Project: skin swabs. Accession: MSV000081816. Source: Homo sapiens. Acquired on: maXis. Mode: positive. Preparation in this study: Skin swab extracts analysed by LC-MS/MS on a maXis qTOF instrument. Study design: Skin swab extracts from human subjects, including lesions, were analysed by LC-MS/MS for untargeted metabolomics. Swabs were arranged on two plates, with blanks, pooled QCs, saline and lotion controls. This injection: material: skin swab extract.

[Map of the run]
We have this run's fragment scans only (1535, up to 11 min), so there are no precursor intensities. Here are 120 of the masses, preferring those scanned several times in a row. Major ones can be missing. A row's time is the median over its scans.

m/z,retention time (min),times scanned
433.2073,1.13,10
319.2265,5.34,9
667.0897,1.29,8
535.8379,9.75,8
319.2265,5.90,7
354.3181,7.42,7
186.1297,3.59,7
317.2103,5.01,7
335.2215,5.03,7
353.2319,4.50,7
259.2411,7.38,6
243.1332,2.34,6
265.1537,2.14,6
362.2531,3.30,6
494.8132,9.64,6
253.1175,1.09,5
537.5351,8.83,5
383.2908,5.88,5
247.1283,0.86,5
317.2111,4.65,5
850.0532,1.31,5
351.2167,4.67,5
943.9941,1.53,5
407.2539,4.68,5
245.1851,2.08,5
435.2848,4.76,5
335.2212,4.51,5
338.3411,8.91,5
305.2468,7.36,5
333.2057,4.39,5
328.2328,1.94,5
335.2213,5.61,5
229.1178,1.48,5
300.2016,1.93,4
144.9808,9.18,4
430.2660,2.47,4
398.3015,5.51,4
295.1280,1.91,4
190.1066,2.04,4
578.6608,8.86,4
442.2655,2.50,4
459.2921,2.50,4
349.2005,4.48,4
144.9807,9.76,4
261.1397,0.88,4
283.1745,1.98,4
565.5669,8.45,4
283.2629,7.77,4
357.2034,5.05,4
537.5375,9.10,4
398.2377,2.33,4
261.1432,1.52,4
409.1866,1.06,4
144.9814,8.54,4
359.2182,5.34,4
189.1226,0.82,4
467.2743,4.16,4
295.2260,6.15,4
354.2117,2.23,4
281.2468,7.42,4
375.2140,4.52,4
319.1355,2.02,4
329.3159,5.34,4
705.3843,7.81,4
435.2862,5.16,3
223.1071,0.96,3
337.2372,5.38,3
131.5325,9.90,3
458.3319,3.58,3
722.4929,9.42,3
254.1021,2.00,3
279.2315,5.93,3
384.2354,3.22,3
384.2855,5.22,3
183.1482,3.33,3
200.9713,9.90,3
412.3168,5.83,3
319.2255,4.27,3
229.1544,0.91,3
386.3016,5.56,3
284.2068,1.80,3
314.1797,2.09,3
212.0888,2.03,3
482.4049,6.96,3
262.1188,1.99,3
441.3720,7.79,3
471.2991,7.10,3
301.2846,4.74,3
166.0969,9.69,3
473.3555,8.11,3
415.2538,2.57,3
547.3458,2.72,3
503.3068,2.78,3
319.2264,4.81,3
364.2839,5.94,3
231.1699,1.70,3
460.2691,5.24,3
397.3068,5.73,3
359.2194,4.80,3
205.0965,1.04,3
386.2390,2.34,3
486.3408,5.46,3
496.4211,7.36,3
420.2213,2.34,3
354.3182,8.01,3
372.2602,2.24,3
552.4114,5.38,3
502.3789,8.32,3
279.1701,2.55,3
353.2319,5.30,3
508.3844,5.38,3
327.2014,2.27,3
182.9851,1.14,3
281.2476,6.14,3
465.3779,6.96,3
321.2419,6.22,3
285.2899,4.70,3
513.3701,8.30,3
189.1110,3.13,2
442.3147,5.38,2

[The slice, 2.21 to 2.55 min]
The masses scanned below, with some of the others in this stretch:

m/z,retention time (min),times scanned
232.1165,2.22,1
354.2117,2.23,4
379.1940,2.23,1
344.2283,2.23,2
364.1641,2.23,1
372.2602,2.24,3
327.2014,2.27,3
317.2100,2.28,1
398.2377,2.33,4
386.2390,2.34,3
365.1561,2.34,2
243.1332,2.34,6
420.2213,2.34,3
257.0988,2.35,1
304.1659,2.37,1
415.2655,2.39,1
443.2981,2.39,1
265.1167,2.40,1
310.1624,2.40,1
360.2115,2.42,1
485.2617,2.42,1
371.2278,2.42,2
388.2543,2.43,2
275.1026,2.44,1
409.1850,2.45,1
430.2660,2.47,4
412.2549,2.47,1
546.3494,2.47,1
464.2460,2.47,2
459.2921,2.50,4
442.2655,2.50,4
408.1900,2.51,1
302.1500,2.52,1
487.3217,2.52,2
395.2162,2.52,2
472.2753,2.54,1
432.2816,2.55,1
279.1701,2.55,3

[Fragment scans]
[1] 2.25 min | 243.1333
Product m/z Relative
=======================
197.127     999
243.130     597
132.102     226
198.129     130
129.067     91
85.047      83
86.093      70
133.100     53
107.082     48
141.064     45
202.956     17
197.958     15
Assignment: Level 3: C11H18N2O4 | [M+H]+ | PyroglutamylIsoleucine or isomer | C(C)(CC)C(NC(=O)C1CCC(=O)N1)C(=O)O.
Fragment ions: m/z 197.127 C10H17N2O2+; m/z 141.064 C6H9N2O2+; m/z 132.102 C6H14NO2+; m/z 129.067 C5H9N2O2+

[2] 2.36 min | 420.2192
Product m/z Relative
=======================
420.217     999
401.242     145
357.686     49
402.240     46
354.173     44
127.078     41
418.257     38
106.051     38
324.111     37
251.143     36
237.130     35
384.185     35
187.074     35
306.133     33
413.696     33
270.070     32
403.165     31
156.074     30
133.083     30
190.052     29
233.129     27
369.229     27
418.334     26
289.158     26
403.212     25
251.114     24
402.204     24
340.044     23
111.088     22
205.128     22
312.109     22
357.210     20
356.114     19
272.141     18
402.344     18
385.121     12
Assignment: Ion formula probably C17H35NNaO9+. Another ion of the same compound would help confirm this.

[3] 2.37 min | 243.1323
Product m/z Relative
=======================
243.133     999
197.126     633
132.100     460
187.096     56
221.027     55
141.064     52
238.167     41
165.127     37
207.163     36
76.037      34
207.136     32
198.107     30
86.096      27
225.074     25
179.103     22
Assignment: Ion C11H19N2O4+, likely [M+H]+ of C11H18N2O4; structure open.
Fragment ions: m/z 243.133 C11H19N2O4+ (precursor); m/z 197.126 C10H17N2O2+; m/z 187.096 C9H15O4+; m/z 141.064 C6H9N2O2+; m/z 132.100 C6H14NO2+; m/z 86.096 C5H12N+
Possible structures for C11H18N2O4 [M+H]+ (probability): Pyroglutamylleucine, CC(C)CC(NC(=O)C1CCC(=O)N1)C(=O)O, p=0.46; PyroglutamylIsoleucine, CCC(C)C(NC(=O)C1CCC(=O)N1)C(=O)O, p=0.12; none of these, p=0.42

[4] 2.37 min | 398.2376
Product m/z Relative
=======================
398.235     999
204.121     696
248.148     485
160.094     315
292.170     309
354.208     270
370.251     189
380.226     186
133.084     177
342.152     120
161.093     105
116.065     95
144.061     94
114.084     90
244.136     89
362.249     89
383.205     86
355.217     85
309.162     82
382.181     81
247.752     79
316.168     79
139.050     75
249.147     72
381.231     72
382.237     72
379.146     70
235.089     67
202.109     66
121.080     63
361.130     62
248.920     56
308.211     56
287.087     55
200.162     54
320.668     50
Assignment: The ion is C17H36NO9+. This scan alone may not settle the call.

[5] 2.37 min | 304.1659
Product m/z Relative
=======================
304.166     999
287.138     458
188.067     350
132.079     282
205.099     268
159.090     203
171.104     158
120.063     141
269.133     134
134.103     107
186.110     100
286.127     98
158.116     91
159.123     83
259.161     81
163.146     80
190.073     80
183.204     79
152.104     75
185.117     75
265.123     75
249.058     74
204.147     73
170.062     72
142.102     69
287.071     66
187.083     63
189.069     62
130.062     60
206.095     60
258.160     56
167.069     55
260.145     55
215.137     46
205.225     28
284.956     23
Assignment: Ion C16H22N3O3+, likely [M+H]+ of C16H21N3O3; structure open. Class: Carboxylic acids and derivatives.
Fragment ions: m/z 304.166 C16H22N3O3+ (precursor); m/z 287.138 C16H19N2O3+; m/z 258.160 C15H20N3O+; m/z 215.137 C10H19N2O3+; m/z 206.095 C15H12N+; m/z 205.099 C11H13N2O2+; m/z 185.117 C10H17O3+; m/z 163.146 C12H19+; m/z 159.090 C10H11N2+; m/z 158.116 C8H16NO2+; m/z 152.104 C4H14N3O3+; m/z 132.079 C9H10N+; m/z 120.063 C4H10NO3+
Possible structures for C16H21N3O3 [M+H]+ (probability): 2-(2-aminopentanoylamino)-3-(1H-indol-3-yl)propanoic acid, CCCC(N)C(=O)NC(Cc1c[nH]c2ccccc12)C(=O)O, p=0.20; Val-trp, CC(C)C(N)C(=O)NC(Cc1c[nH]c2ccccc12)C(=O)O, p=0.08; tryptophylvaline, CC(C)C(NC(=O)C(N)Cc1c[nH]c2ccccc12)C(=O)O, p=0.04; CC(CN)CC(=O)NC(Cc1c[nH]c2ccccc12)C(=O)O (in silico), p=0.04; none of these, p=0.64

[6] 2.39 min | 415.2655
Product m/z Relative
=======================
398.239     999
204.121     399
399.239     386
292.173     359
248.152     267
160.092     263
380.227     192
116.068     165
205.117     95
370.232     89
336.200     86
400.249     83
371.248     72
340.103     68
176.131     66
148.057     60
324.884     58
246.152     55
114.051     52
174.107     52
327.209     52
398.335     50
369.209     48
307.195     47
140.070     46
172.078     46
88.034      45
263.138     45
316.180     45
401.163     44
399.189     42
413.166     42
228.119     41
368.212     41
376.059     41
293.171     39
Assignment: Ion formula probably C17H39N2O9+. Another ion of the same compound would help confirm this.
Fragment ions: m/z 398.239 C17H36NO9+; m/z 380.227 C17H34NO8+; m/z 369.209 C16H33O9+; m/z 336.200 C15H30NO7+; m/z 327.209 C13H31N2O7+; m/z 205.117 C8H17N2O4+; m/z 204.121 C9H18NO4+; m/z 140.070 C7H10NO2+

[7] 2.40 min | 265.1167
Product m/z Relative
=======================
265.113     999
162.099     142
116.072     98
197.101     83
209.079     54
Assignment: Comes out with scan 1, and together they fit one molecule, C11H18N2O4, as [M+H]+ there and [M+Na]+ here. That would make the ion C11H18N2NaO4+.

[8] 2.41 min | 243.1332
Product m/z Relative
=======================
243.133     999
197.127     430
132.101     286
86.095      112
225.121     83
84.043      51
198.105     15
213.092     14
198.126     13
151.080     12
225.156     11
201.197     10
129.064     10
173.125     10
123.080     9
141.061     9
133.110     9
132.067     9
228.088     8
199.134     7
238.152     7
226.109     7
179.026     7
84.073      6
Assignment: The ion is C11H19N2O4+.
Fragment ions: m/z 243.133 C11H19N2O4+ (precursor); m/z 225.121 C11H17N2O3+; m/z 197.127 C10H17N2O2+; m/z 132.101 C6H14NO2+; m/z 86.095 C5H12N+; m/z 84.043 C4H6NO+

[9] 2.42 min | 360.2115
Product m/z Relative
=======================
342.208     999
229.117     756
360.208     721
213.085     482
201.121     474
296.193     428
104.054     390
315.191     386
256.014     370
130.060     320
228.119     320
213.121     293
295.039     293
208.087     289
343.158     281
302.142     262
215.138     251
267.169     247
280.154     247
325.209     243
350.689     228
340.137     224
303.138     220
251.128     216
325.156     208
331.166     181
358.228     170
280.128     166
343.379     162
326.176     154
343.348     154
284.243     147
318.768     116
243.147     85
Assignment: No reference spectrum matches. No confident formula. Neutral losses: CH3NO to 315.191, CH2O2 + H2O to 296.193.

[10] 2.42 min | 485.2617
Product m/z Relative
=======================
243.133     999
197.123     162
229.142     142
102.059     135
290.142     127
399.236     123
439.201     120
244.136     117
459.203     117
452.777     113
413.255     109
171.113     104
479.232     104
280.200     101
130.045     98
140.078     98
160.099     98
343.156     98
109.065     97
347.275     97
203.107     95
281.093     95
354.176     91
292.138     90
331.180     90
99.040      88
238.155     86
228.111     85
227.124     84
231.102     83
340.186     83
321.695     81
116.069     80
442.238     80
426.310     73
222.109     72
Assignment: Comes out with scan 1, and the two masses fit one molecule, C11H18N2O4, as [M+H]+ there and [2M+H]+ here. The ion is then C22H37N4O8+.
Fragment ions: m/z 343.156 C20H23O5+; m/z 340.186 C16H26N3O5+; m/z 331.180 C10H27N4O8+; m/z 292.138 C12H22NO7+; m/z 280.200 C15H26N3O2+; m/z 243.133 C11H19N2O4+; m/z 238.155 C12H20N3O2+; m/z 231.102 C14H15O3+; m/z 229.142 C12H21O4+; m/z 228.111 C13H14N3O+; m/z 227.124 C7H19N2O6+; m/z 222.109 C7H16N3O5+; m/z 203.107 C13H15O2+; m/z 197.123 C5H17N4O4+; m/z 171.113 C8H15N2O2+; m/z 109.065 C7H9O+

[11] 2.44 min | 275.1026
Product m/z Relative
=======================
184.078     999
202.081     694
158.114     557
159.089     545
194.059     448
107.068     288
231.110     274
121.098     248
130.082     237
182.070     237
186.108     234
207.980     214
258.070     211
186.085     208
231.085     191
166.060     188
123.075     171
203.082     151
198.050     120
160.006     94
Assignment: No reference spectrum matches. No confident formula. Neutral losses: CO2 to 231.110. By mass alone: 107.068 C4H11O3+.

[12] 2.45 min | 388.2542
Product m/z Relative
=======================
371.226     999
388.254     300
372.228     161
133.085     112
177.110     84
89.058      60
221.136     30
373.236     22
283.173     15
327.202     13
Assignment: [M+NH4]+ of C16H34O9, probably Octaethylene glycol, OCCOCCOCCOCCOCCOCCOCCOCCO.
Fragment ions: m/z 388.254 C16H38NO9+ (precursor); m/z 371.226 C16H35O9+; m/z 177.110 C8H17O4+ (*CCOCCOCCOCCO); m/z 133.085 C6H13O3+ (*CCOCCOCCO); m/z 89.058 C4H9O2+ (*CCOCCO)
Possible structures for C16H34O9 [M+NH4]+ (probability): Octaethylene glycol, OCCOCCOCCOCCOCCOCCOCCOCCO, p=0.89; none of these, p=0.11

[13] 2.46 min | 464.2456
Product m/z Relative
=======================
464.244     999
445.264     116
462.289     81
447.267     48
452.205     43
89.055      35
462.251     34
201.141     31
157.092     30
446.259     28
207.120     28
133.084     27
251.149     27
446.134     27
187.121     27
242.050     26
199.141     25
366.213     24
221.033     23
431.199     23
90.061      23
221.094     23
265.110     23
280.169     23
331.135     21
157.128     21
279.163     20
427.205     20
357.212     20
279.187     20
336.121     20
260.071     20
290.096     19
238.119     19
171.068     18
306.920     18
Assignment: Ion formula probably C19H39NNaO10+. Another ion of the same compound would help confirm this.

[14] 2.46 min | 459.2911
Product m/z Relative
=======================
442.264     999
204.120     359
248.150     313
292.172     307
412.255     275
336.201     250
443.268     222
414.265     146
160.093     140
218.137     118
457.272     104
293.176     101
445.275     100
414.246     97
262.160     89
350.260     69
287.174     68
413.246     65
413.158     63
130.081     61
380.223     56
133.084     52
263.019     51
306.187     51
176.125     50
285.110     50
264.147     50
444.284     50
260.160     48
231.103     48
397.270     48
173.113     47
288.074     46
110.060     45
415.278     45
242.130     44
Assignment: Ion formula probably C19H43N2O10+. Another ion of the same compound would help confirm this.
Fragment ions: m/z 445.275 C18H41N2O10+; m/z 442.264 C19H40NO10+; m/z 414.265 C18H40NO9+; m/z 413.246 C17H37N2O9+; m/z 412.255 C18H38NO9+; m/z 380.223 C17H34NO8+; m/z 248.150 C11H22NO5+; m/z 231.103 C14H15O3+; m/z 218.137 C10H20NO4+; m/z 133.084 C6H13O3+; m/z 110.060 C6H8NO+

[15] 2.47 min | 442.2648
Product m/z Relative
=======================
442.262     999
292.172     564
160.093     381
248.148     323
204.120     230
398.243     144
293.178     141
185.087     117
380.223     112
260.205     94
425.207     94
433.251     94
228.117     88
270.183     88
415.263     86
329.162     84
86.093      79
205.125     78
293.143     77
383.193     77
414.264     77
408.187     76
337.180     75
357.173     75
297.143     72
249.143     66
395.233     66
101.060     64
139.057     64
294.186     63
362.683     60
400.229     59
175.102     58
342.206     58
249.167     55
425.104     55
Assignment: Ion formula probably C19H40NO10+. This scan alone may not settle the call.

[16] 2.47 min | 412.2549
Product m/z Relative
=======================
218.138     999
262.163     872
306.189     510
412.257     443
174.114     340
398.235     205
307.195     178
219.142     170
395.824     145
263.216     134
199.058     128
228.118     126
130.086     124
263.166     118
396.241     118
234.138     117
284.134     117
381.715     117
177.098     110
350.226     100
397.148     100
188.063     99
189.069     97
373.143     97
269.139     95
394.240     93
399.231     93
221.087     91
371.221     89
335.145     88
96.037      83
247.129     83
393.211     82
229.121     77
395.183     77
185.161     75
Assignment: Ion formula probably C18H38NO9+. Another ion of the same compound would help confirm this.
Fragment ions: m/z 412.257 C18H38NO9+ (precursor); m/z 398.235 C17H36NO9+; m/z 394.240 C18H36NO8+; m/z 306.189 C14H28NO6+; m/z 284.134 C10H22NO8+; m/z 262.163 C12H24NO5+; m/z 218.138 C10H20NO4+; m/z 199.058 C9H11O5+; m/z 189.069 C15H9+; m/z 174.114 C8H16NO3+; m/z 130.086 C6H12NO2+

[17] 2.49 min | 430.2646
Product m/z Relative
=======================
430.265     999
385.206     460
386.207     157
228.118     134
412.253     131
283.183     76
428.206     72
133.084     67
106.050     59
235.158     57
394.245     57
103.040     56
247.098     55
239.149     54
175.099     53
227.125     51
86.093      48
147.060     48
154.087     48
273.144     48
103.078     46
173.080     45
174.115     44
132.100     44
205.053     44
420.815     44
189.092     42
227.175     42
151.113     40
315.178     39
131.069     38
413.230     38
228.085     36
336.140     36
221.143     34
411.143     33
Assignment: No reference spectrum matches. No confident formula. Neutral losses: H2O to 412.253, 2 H2O to 394.245, C2H7N to 385.206.

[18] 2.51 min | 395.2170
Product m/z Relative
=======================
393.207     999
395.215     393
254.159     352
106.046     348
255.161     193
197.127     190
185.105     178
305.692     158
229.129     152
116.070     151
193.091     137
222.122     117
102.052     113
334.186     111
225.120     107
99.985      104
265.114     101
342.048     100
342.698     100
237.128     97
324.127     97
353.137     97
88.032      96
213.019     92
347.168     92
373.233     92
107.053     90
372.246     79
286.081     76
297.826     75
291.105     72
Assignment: Ion formula probably C21H27N6O2+.

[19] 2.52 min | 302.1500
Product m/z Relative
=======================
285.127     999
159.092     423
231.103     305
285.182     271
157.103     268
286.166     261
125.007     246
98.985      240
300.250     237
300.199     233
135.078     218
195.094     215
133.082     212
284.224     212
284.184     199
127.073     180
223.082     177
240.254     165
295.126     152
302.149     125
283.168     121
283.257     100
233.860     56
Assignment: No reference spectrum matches. Candidate ion formulas, none certain: C14H25NO4P+, score 0.35; C11H25N3NaO3S+, score 0.11; C13H24N3O3S+, score 0.10.

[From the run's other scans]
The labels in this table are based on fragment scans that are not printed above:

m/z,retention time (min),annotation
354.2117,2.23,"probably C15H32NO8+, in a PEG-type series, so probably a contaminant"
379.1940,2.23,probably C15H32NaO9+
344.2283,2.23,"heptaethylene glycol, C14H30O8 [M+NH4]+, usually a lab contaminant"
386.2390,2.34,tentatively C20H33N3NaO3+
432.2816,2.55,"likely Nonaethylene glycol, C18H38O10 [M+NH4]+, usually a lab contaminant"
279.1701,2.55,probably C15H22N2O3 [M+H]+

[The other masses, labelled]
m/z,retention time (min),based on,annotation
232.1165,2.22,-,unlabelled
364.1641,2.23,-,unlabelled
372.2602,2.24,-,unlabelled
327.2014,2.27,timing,"probably [M+H]+ of the molecule that gives 344.2283 (heptaethylene glycol), usually a lab contaminant"
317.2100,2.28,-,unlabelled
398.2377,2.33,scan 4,"probably C17H36NO9+, in a PEG-type series, so probably a contaminant"
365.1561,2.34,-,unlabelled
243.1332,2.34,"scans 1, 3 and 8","tentatively PyroglutamylIsoleucine or an isomer, C11H18N2O4 [M+H]+"
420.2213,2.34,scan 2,"tentatively C17H35NNaO9+, in a PEG-type series, so probably a contaminant"
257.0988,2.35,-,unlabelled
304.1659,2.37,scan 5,probably C16H21N3O3 [M+H]+
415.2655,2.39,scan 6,tentatively C17H39N2O9+
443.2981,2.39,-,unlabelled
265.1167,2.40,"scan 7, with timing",probably [M+Na]+ of the molecule that gives 243.1332 (tentatively PyroglutamylIsoleucine or an isomer)
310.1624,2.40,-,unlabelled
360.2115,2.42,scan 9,unlabelled
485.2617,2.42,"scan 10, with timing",probably [2M+H]+ of the molecule that gives 243.1332 (tentatively PyroglutamylIsoleucine or an isomer)
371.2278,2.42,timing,"probably [M+H]+ of the molecule that gives 388.2543 (likely Octaethylene glycol), usually a lab contaminant"
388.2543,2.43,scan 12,"likely Octaethylene glycol, C16H34O9 [M+NH4]+, usually a lab contaminant"
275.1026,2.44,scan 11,unlabelled
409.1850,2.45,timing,"probably [M+K]+ of the molecule that gives 388.2543 (likely Octaethylene glycol), usually a lab contaminant"
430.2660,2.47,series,"probably a PEG-type polymer or detergent, in a series 44.026 Da apart in neutral mass"
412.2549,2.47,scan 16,tentatively C18H38NO9+
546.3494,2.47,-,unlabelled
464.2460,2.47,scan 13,"tentatively C19H39NNaO10+, in a PEG-type series, so probably a contaminant"
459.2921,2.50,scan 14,tentatively C19H43N2O10+
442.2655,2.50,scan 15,"tentatively C19H40NO10+, in a PEG-type series, so probably a contaminant"
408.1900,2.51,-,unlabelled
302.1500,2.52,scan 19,unlabelled
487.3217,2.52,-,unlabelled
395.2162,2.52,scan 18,tentatively C21H27N6O2+
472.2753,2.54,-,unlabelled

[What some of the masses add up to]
- At 2.23 min, 2 masses probably come from one molecule, heptaethylene glycol (C14H30O8), usually a lab contaminant: 344.2283 [M+NH4]+ and 327.2014 [M+H]+.
- At 2.34 min, 3 masses probably come from one molecule, tentatively PyroglutamylIsoleucine or an isomer (C11H18N2O4): 243.1332 [M+H]+, 265.1167 [M+Na]+ and 485.2617 [2M+H]+.
- At 2.43 min, 3 masses probably come from one molecule, likely Octaethylene glycol (C16H34O9), usually a lab contaminant: 388.2543 [M+NH4]+, 371.2278 [M+H]+ and 409.1850 [M+K]+.